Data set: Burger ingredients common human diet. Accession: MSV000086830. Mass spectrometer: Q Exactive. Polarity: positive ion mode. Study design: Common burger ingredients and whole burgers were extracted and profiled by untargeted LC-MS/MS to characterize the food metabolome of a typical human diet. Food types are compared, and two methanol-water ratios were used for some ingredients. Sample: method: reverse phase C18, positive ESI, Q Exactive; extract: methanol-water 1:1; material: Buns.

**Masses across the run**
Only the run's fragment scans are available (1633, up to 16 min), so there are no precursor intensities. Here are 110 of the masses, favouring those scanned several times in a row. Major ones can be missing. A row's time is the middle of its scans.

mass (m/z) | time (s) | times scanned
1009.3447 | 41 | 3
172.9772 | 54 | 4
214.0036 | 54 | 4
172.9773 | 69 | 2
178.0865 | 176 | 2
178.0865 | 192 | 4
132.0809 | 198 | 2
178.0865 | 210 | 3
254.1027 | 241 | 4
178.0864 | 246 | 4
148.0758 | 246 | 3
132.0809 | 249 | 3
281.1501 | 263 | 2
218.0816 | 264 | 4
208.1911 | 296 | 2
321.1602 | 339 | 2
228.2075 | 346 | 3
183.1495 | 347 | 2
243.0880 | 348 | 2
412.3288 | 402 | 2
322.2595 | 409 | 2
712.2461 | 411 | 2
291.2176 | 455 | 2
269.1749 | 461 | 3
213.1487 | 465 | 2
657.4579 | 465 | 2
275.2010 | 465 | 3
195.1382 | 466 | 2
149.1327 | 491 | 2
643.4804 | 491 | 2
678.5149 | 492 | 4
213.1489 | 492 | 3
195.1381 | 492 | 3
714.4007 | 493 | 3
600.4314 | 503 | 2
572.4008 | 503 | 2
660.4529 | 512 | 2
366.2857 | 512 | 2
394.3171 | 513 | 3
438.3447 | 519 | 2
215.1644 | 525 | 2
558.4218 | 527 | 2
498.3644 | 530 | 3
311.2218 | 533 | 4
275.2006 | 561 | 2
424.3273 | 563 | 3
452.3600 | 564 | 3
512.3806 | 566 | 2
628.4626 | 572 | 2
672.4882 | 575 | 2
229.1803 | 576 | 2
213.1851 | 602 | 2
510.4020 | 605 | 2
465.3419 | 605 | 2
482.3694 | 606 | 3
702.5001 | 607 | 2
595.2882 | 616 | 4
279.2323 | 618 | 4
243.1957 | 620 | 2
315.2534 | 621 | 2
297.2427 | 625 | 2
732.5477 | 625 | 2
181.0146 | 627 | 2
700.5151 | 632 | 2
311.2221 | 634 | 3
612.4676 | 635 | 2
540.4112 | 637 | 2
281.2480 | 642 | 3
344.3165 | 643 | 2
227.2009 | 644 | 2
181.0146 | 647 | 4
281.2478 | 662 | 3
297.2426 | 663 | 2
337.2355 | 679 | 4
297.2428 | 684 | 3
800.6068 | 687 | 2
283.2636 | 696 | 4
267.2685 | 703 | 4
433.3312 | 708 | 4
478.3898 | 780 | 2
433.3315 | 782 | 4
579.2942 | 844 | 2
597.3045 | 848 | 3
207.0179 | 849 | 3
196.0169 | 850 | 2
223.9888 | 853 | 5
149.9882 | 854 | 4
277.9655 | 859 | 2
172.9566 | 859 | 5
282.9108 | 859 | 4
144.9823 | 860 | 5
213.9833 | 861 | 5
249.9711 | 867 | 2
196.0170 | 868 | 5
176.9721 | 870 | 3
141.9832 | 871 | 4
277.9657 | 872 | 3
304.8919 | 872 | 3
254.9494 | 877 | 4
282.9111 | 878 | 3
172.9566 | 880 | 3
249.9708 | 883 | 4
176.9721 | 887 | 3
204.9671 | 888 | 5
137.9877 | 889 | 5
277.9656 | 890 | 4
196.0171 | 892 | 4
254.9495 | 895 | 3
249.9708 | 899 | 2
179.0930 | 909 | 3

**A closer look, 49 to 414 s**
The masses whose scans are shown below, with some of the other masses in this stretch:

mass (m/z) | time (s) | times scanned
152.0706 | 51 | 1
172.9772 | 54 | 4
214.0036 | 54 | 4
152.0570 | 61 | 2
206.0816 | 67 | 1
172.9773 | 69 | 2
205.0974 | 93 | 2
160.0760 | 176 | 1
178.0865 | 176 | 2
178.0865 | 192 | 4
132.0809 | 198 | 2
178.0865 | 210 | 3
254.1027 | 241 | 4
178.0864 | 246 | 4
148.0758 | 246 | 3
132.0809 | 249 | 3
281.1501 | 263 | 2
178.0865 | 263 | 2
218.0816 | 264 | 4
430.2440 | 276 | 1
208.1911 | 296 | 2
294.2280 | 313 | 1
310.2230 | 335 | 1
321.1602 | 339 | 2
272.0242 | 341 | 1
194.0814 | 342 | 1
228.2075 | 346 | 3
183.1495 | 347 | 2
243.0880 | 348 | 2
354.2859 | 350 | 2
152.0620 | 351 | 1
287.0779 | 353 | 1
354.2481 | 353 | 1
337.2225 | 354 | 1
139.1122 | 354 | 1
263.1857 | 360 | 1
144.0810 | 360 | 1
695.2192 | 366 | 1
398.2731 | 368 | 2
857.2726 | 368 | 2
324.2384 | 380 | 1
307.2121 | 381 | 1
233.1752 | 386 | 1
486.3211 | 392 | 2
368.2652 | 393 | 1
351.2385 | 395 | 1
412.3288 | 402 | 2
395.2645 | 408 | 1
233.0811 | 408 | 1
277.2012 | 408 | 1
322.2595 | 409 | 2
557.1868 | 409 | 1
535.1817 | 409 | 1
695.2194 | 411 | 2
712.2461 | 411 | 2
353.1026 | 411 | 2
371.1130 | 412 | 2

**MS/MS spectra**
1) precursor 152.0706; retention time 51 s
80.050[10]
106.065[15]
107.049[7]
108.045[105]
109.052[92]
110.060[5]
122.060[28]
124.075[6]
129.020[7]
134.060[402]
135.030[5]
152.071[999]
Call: Likely formula C8H9NO2 ([M+H]+, ion C8H10NO2+).
Fragment ions: m/z 152.071 precursor | m/z 134.060 C8H8NO+ (loss of H2O) | m/z 122.060 C7H8NO+ (loss of CH2O) | m/z 109.052 C6H7NO+• | m/z 108.045 C6H6NO+ (loss of C2H4O)
Candidates for C8H9NO2 [M+H]+, with the chance of each: 2-(4-hydroxyanilino)acetaldehyde, O=CCNc1ccc(O)cc1 (0.09) | 2-(2-hydroxyanilino)acetaldehyde, O=CCNc1ccccc1O (0.05) | other (0.86)

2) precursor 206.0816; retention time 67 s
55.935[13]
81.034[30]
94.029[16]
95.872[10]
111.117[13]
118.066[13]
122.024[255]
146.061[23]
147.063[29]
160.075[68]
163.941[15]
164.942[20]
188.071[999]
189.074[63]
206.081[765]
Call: Likely formula C11H11NO3 ([M+H]+, ion C11H12NO3+).
Fragment ions: m/z 206.081 precursor | m/z 188.071 C11H10NO2+ (loss of H2O) | m/z 160.075 C10H10NO+ (loss of CH2O2) | m/z 122.024 C6H4NO2+ (loss of C5H8O)
Candidates for C11H11NO3 [M+H]+, with the chance of each: C#CCCC(=O)Nc1c(O)cccc1O (in silico) (0.14) | 3-[(4-hydroxyanilino)methylidene]oxolan-2-one, O=C1OCCC1=CNc1ccc(O)cc1 (0.05) | other (0.81)

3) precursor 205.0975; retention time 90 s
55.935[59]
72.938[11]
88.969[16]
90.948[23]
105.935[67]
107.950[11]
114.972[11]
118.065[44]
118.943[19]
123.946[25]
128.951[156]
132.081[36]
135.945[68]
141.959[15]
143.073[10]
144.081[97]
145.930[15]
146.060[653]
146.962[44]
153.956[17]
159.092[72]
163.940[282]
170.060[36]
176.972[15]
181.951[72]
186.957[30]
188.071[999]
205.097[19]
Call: [M+H]+ of C11H12N2O2, probably Tryptophan, NC(Cc1c[nH]c2ccccc12)C(=O)O. Likely class: Indoles and derivatives. A better scan would help confirm this.
Fragment ions: m/z 205.097 precursor | m/z 188.071 C11H10NO2+ (loss of NH3) | m/z 159.092 C10H11N2+ tryptophan immonium | m/z 146.060 C9H8NO+ (loss of C2H5NO) | m/z 144.081 C10H10N+ (loss of CH3NO2) | m/z 118.065 C8H8N+ from *c1c[nH]c2ccccc12
Candidates for C11H12N2O2 [M+H]+, with the chance of each: Tryptophan, NC(Cc1c[nH]c2ccccc12)C(=O)O (0.79) | other (0.21)

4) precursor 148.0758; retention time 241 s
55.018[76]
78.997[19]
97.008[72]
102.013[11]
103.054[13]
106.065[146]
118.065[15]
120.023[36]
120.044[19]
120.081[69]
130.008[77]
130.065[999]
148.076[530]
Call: Likely formula C9H9NO ([M+H]+, ion C9H10NO+).
Fragment ions: m/z 148.076 precursor | m/z 130.065 C9H8N+ (loss of H2O) | m/z 120.081 C8H10N+ (loss of CO) | m/z 106.065 C7H8N+ (loss of C2H2O) | m/z 55.018 C3H3O+ (loss of C6H7N)

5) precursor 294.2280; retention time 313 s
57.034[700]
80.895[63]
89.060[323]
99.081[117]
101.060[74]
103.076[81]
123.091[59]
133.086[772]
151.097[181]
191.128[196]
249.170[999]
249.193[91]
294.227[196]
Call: Level 4: C14H32NO5+.
Fragment ions: m/z 294.227 precursor | m/z 249.170 C12H25O5+ (loss of C2H7N) | m/z 191.128 C9H19O4+ | m/z 151.097 C6H15O4+ | m/z 133.086 C6H13O3+ | m/z 103.076 C5H11O2+ | m/z 101.060 C5H9O2+ | m/z 99.081 C6H11O+ | m/z 89.060 C4H9O2+ | m/z 57.034 C3H5O+

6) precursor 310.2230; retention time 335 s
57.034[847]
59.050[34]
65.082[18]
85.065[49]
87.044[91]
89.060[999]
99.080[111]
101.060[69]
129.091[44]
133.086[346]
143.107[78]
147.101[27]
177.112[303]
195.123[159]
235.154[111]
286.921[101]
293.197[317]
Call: Likely formula C14H28O6 ([M+NH4]+, ion C14H32NO6+).
Fragment ions: m/z 293.197 C14H29O6+ (loss of NH3) | m/z 235.154 C11H23O5+ (loss of C3H9NO) | m/z 195.123 C8H19O5+ | m/z 177.112 C8H17O4+ | m/z 143.107 C8H15O2+ | m/z 133.086 C6H13O3+ | m/z 129.091 C7H13O2+ | m/z 101.060 C5H9O2+ | m/z 99.080 C6H11O+ | m/z 89.060 C4H9O2+ | m/z 87.044 C4H7O2+ | m/z 85.065 C5H9O+ | m/z 57.034 C3H5O+
Candidates for C14H28O6 [M+NH4]+, with the chance of each: 2,3-dimethyl-1,4,7,10,13,16-hexaoxacyclooctadecane, CC1OCCOCCOCCOCCOCCOC1C (0.07) | C=CCOCCCOCCOCCOCCOCCO (in silico) (0.07) | CC1COCC(C)OCCOCCOCCOCCO1 (in silico) (0.05) | CC1COCCOCCOCCOCCOC(C)CO1 (in silico) (0.03) | other (0.78)

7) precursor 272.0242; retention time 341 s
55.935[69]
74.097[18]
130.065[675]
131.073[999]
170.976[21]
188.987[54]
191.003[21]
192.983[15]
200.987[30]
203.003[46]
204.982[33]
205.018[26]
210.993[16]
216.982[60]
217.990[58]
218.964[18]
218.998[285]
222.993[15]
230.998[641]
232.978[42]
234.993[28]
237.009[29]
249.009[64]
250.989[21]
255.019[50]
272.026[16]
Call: Reads as iron adduct ion (FeC12H12N2O2+).

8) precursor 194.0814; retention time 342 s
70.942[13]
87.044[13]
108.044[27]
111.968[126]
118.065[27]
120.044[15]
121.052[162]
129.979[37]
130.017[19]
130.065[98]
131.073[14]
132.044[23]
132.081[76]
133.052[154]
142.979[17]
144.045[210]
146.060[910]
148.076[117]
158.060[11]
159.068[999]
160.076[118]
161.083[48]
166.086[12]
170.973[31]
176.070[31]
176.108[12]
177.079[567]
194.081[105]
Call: Likely formula C10H11NO3 ([M+H]+, ion C10H12NO3+).
Fragment ions: m/z 194.081 precursor | m/z 177.079 C10H11NO2+• | m/z 159.068 C10H9NO+• | m/z 148.076 C9H10NO+ (loss of CH2O2) | m/z 146.060 C9H8NO+ (loss of CH4O2) | m/z 144.045 C9H6NO+ | m/z 133.052 C8H7NO+• | m/z 132.081 C9H10N+ (loss of CH2O3) | m/z 130.065 C9H8N+ (loss of CH2O2 + H2O) | m/z 121.052 C7H7NO+•

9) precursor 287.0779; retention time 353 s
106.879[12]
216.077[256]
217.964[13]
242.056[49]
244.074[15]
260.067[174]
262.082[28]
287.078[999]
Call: Likely formula C13H10N4O4 ([M+H]+, ion C13H11N4O4+). Likely class: Pteridines and derivatives.
Fragment ions: m/z 287.078 precursor | m/z 260.067 C12H10N3O4+ (loss of HCN) | m/z 242.056 C12H8N3O3+ (loss of CH3NO) | m/z 216.077 C11H10N3O2+ (loss of C2HNO2)

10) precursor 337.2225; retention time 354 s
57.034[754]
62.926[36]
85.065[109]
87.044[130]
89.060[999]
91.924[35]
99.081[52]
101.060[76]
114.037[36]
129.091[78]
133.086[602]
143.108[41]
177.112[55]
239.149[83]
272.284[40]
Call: The ion is C16H33O7+. Likely class: Organooxygen compounds.
Fragment ions: m/z 239.149 C10H23O6+ (loss of C6H10O) | m/z 177.112 C8H17O4+ | m/z 143.108 C8H15O2+ | m/z 133.086 C6H13O3+ | m/z 129.091 C7H13O2+ | m/z 101.060 C5H9O2+ | m/z 99.081 C6H11O+ | m/z 89.060 C4H9O2+ | m/z 87.044 C4H7O2+ | m/z 85.065 C5H9O+ | m/z 57.034 C3H5O+

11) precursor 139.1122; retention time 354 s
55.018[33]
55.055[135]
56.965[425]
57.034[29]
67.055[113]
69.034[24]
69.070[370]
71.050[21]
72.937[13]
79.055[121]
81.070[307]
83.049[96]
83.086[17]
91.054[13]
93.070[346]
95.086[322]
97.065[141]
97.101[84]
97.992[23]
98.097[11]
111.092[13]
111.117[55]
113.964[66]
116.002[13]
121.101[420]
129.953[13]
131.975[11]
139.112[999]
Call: The ion is C9H15O+.
Fragment ions: m/z 139.112 precursor | m/z 121.101 C9H13+ (loss of H2O) | m/z 111.117 C8H15+ (loss of CO) | m/z 97.101 C7H13+ (loss of C2H2O) | m/z 97.065 C6H9O+ (loss of C3H6) | m/z 95.086 C7H11+ (loss of C2H4O) | m/z 93.070 C7H9+ (loss of C2H6O) | m/z 83.049 C5H7O+ (loss of C4H8) | m/z 81.070 C6H9+ (loss of C3H6O) | m/z 79.055 C6H7+ (loss of C3H8O) | m/z 71.050 C4H7O+ (loss of C5H8) | m/z 69.070 C5H9+ (loss of C4H6O) | m/z 69.034 C4H5O+ (loss of C5H10) | m/z 67.055 C5H7+ (loss of C4H8O) | m/z 57.034 C3H5O+ (loss of C6H10) | m/z 55.055 C4H7+ (loss of C5H8O) | m/z 55.018 C3H3O+ (loss of C6H12)

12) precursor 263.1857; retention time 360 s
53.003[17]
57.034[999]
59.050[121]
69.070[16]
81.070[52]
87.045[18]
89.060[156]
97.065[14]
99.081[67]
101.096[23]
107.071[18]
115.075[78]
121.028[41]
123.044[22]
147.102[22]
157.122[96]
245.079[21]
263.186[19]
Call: Likely formula C13H26O5 ([M+H]+, ion C13H27O5+).
Fragment ions: m/z 263.186 precursor | m/z 157.122 C9H17O2+ | m/z 115.075 C6H11O2+ | m/z 99.081 C6H11O+ | m/z 89.060 C4H9O2+ | m/z 81.070 C6H9+ | m/z 59.050 C3H7O+ | m/z 57.034 C3H5O+

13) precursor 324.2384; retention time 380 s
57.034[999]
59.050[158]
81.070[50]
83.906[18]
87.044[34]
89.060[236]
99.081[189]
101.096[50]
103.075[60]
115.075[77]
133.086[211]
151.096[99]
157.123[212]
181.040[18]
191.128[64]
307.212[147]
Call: Likely formula C15H30O6 ([M+NH4]+, ion C15H34NO6+). Likely class: Organooxygen compounds.
Fragment ions: m/z 307.212 C15H31O6+ (loss of NH3) | m/z 191.128 C9H19O4+ | m/z 157.123 C9H17O2+ | m/z 151.096 C6H15O4+ | m/z 133.086 C6H13O3+ | m/z 115.075 C6H11O2+ | m/z 103.075 C5H11O2+ | m/z 101.096 C6H13O+ | m/z 99.081 C6H11O+ | m/z 89.060 C4H9O2+ | m/z 81.070 C6H9+ | m/z 59.050 C3H7O+ | m/z 57.034 C3H5O+
Candidates for C15H30O6 [M+NH4]+, with the chance of each: C=CCOCC(C)OCC(C)OCCOCCOCCO (in silico) (0.14) | other (0.86)

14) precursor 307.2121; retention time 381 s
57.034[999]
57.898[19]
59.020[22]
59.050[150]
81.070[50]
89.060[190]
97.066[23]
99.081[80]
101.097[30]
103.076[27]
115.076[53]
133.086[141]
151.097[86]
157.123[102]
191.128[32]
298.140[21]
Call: Elutes with scan 13, and the two masses fit one molecule, C15H30O6, as [M+NH4]+ there and [M+H]+ here. The ion is then C15H31O6+.
Fragment ions: m/z 157.123 C9H17O2+ | m/z 151.097 C6H15O4+ | m/z 133.086 C6H13O3+ | m/z 115.076 C6H11O2+ | m/z 99.081 C6H11O+ | m/z 89.060 C4H9O2+ | m/z 81.070 C6H9+ | m/z 59.050 C3H7O+ | m/z 57.034 C3H5O+

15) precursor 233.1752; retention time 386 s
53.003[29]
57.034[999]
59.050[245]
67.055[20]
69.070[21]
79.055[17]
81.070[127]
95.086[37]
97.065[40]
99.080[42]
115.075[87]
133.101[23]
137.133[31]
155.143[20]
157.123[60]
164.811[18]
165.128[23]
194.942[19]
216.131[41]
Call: The ion is C12H25O4+.
Fragment ions: m/z 157.123 C9H17O2+ (loss of C3H8O2) | m/z 115.075 C6H11O2+ | m/z 99.080 C6H11O+ | m/z 97.065 C6H9O+ | m/z 81.070 C6H9+ | m/z 59.050 C3H7O+ | m/z 57.034 C3H5O+

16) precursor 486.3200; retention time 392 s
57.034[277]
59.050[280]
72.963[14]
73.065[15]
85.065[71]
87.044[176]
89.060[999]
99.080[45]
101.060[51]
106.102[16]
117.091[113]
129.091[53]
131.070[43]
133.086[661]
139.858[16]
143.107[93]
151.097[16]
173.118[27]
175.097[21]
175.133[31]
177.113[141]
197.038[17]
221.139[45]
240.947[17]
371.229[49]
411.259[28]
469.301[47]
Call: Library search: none. Tentative formulas, best first: C22H49NO8P+ 0.23. Low-mass fragments fit 143.107 C8H15O2+, 133.086 C6H13O3+, 129.091 C7H13O2+, 117.091 C6H13O2+, 101.060 C5H9O2+, 89.060 C4H9O2+, 87.044 C4H7O2+, 85.065 C5H9O+, 59.050 C3H7O+, 57.034 C3H5O+.

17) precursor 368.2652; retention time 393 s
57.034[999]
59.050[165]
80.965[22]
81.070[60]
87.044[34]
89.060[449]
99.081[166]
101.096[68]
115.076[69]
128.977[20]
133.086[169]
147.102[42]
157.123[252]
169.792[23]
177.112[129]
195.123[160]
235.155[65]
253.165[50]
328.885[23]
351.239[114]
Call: Likely formula C17H34O7 ([M+NH4]+, ion C17H38NO7+). Likely class: Organooxygen compounds.
Fragment ions: m/z 351.239 C17H35O7+ (loss of NH3) | m/z 253.165 C11H25O6+ | m/z 235.155 C11H23O5+ | m/z 195.123 C8H19O5+ | m/z 177.112 C8H17O4+ | m/z 157.123 C9H17O2+ | m/z 147.102 C7H15O3+ | m/z 133.086 C6H13O3+ | m/z 115.076 C6H11O2+ | m/z 101.096 C6H13O+ | m/z 99.081 C6H11O+ | m/z 89.060 C4H9O2+ | m/z 81.070 C6H9+ | m/z 59.050 C3H7O+ | m/z 57.034 C3H5O+
Candidates for C17H34O7 [M+NH4]+, with the chance of each: C=CCOCC(C)OCC(C)OCCOCCOCCOCCO (in silico) (0.18) | other (0.82)

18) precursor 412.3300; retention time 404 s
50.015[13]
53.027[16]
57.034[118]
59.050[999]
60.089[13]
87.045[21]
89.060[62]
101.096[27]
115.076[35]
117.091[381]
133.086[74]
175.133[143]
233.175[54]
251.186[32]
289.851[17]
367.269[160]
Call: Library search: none. No confident formula. Low-mass fragments fit 133.086 C6H13O3+, 117.091 C6H13O2+, 89.060 C4H9O2+, 59.050 C3H7O+, 57.034 C3H5O+.

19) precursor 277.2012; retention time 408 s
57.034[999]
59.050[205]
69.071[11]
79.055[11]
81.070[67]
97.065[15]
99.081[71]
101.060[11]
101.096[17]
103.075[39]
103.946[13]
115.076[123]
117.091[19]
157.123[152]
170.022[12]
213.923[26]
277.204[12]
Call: Best ion formula, uncertain: C14H29O5+.
Fragment ions: m/z 277.204 precursor | m/z 157.123 C9H17O2+ | m/z 115.076 C6H11O2+ | m/z 99.081 C6H11O+ | m/z 81.070 C6H9+ | m/z 59.050 C3H7O+ | m/z 57.034 C3H5O+

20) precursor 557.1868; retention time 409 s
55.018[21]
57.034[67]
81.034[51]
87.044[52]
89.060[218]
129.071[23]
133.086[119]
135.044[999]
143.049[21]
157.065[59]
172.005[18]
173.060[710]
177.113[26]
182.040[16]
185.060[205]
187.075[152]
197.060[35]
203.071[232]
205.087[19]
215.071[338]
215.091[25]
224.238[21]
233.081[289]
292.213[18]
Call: Best ion formula, uncertain: C25H33O14+.
Fragment ions: m/z 233.081 C13H13O4+ | m/z 215.071 C13H11O3+ | m/z 203.071 C12H11O3+ | m/z 187.075 C12H11O2+ | m/z 185.060 C12H9O2+ | m/z 173.060 C11H9O2+ | m/z 157.065 C11H9O+ | m/z 135.044 C8H7O2+ | m/z 133.086 C6H13O3+ | m/z 89.060 C4H9O2+ | m/z 87.044 C4H7O2+ | m/z 81.034 C5H5O+ | m/z 57.034 C3H5O+

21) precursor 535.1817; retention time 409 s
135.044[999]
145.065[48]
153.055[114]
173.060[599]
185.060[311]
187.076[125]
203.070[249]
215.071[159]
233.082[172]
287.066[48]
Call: The ion is C26H31O12+.
Fragment ions: m/z 233.082 C13H13O4+ | m/z 215.071 C13H11O3+ | m/z 203.070 C12H11O3+ | m/z 187.076 C12H11O2+ | m/z 185.060 C12H9O2+ | m/z 173.060 C11H9O2+ | m/z 153.055 C8H9O3+ | m/z 145.065 C10H9O+ | m/z 135.044 C8H7O2+

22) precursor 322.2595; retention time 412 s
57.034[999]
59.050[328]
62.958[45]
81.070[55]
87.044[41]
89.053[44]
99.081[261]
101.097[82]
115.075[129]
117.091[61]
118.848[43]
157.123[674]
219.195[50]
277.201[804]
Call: Precursor ion composition C16H36NO5+; no structure assigned.
Fragment ions: m/z 277.201 C14H29O5+ (loss of C2H7N) | m/z 219.195 C12H27O3+ | m/z 157.123 C9H17O2+ | m/z 117.091 C6H13O2+ | m/z 115.075 C6H11O2+ | m/z 101.097 C6H13O+ | m/z 99.081 C6H11O+ | m/z 87.044 C4H7O2+ | m/z 81.070 C6H9+ | m/z 59.050 C3H7O+ | m/z 57.034 C3H5O+

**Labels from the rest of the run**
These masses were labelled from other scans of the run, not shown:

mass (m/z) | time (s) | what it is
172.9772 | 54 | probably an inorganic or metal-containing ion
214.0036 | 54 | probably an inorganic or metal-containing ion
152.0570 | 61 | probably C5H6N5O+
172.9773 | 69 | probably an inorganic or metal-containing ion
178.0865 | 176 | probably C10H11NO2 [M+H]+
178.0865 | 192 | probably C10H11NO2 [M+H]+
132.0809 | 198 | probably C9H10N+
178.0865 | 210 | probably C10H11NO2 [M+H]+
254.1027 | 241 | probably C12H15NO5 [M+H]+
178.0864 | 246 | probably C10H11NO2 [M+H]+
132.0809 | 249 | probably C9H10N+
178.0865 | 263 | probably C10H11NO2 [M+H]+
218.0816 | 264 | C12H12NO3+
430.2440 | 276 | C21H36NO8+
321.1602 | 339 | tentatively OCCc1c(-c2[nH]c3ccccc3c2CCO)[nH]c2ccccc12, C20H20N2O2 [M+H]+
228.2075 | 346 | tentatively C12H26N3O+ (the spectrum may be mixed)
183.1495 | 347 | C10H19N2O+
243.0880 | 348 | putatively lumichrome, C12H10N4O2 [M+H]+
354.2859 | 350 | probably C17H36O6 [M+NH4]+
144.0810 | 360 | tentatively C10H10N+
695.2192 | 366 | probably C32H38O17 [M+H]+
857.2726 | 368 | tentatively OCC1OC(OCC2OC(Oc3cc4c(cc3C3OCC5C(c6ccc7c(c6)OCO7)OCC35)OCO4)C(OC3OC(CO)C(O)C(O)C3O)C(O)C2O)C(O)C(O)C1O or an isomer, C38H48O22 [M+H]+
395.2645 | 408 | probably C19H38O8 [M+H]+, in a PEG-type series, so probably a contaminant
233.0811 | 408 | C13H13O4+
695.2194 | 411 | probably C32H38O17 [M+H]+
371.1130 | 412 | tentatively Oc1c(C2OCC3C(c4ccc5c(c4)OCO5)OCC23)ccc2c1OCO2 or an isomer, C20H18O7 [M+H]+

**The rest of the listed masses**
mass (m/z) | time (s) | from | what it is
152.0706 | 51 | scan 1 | probably C8H9NO2 [M+H]+
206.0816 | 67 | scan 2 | probably C11H11NO3 [M+H]+
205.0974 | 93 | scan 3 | likely Tryptophan, C11H12N2O2 [M+H]+
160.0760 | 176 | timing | probably [M+H-H2O]+ of the molecule that gives 178.0865 (C10H11NO2)
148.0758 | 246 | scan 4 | probably C9H9NO [M+H]+
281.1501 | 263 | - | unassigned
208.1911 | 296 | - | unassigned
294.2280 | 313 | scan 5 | C14H32NO5+
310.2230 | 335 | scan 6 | probably C14H28O6 [M+NH4]+
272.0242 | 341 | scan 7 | probably an iron adduct ion
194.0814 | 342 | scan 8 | probably C10H11NO3 [M+H]+
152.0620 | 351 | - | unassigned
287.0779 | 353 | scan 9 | probably C13H10N4O4 [M+H]+
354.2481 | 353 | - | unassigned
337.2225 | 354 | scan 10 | C16H33O7+
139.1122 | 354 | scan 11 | C9H15O+
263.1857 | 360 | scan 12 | probably C13H26O5 [M+H]+, in a PEG-type series, so probably a contaminant
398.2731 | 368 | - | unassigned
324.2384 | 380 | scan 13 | probably C15H30O6 [M+NH4]+
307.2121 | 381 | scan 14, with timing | probably [M+H]+ of the molecule that gives 324.2384 (C15H30O6)
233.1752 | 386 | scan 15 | C12H25O4+, in a PEG-type series, so probably a contaminant
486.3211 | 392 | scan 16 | unassigned
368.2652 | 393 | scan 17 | probably C17H34O7 [M+NH4]+
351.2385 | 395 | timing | probably [M+H]+ of the molecule that gives 368.2652 (C17H34O7)
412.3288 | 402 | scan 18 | unassigned
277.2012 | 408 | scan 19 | tentatively C14H29O5+, in a PEG-type series, so probably a contaminant
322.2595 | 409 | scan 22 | C16H36NO5+
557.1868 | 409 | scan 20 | tentatively C25H33O14+
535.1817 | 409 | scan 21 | C26H31O12+
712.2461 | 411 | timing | probably [M+NH4]+ of the molecule that gives 695.2194 (C32H38O17)
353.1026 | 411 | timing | probably [M+H-H2O]+ of the molecule that gives 371.1130 (C20H18O7)

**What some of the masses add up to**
- At 176 s, 2 masses probably come from one molecule, C10H11NO2: 178.0865 [M+H]+ and 160.0760 [M+H-H2O]+.
- At 380 s, 2 masses probably come from one molecule, C15H30O6: 324.2384 [M+NH4]+ and 307.2121 [M+H]+.
- At 393 s, 2 masses probably come from one molecule, C17H34O7: 368.2652 [M+NH4]+ and 351.2385 [M+H]+.
- At 411 s, 2 masses probably come from one molecule, C32H38O17: 695.2194 [M+H]+ and 712.2461 [M+NH4]+.
- At 412 s, 2 masses probably come from one molecule, tentatively Oc1c(C2OCC3C(c4ccc5c(c4)OCO5)OCC23)ccc2c1OCO2 or an isomer (C20H18O7): 371.1130 [M+H]+ and 353.1026 [M+H-H2O]+.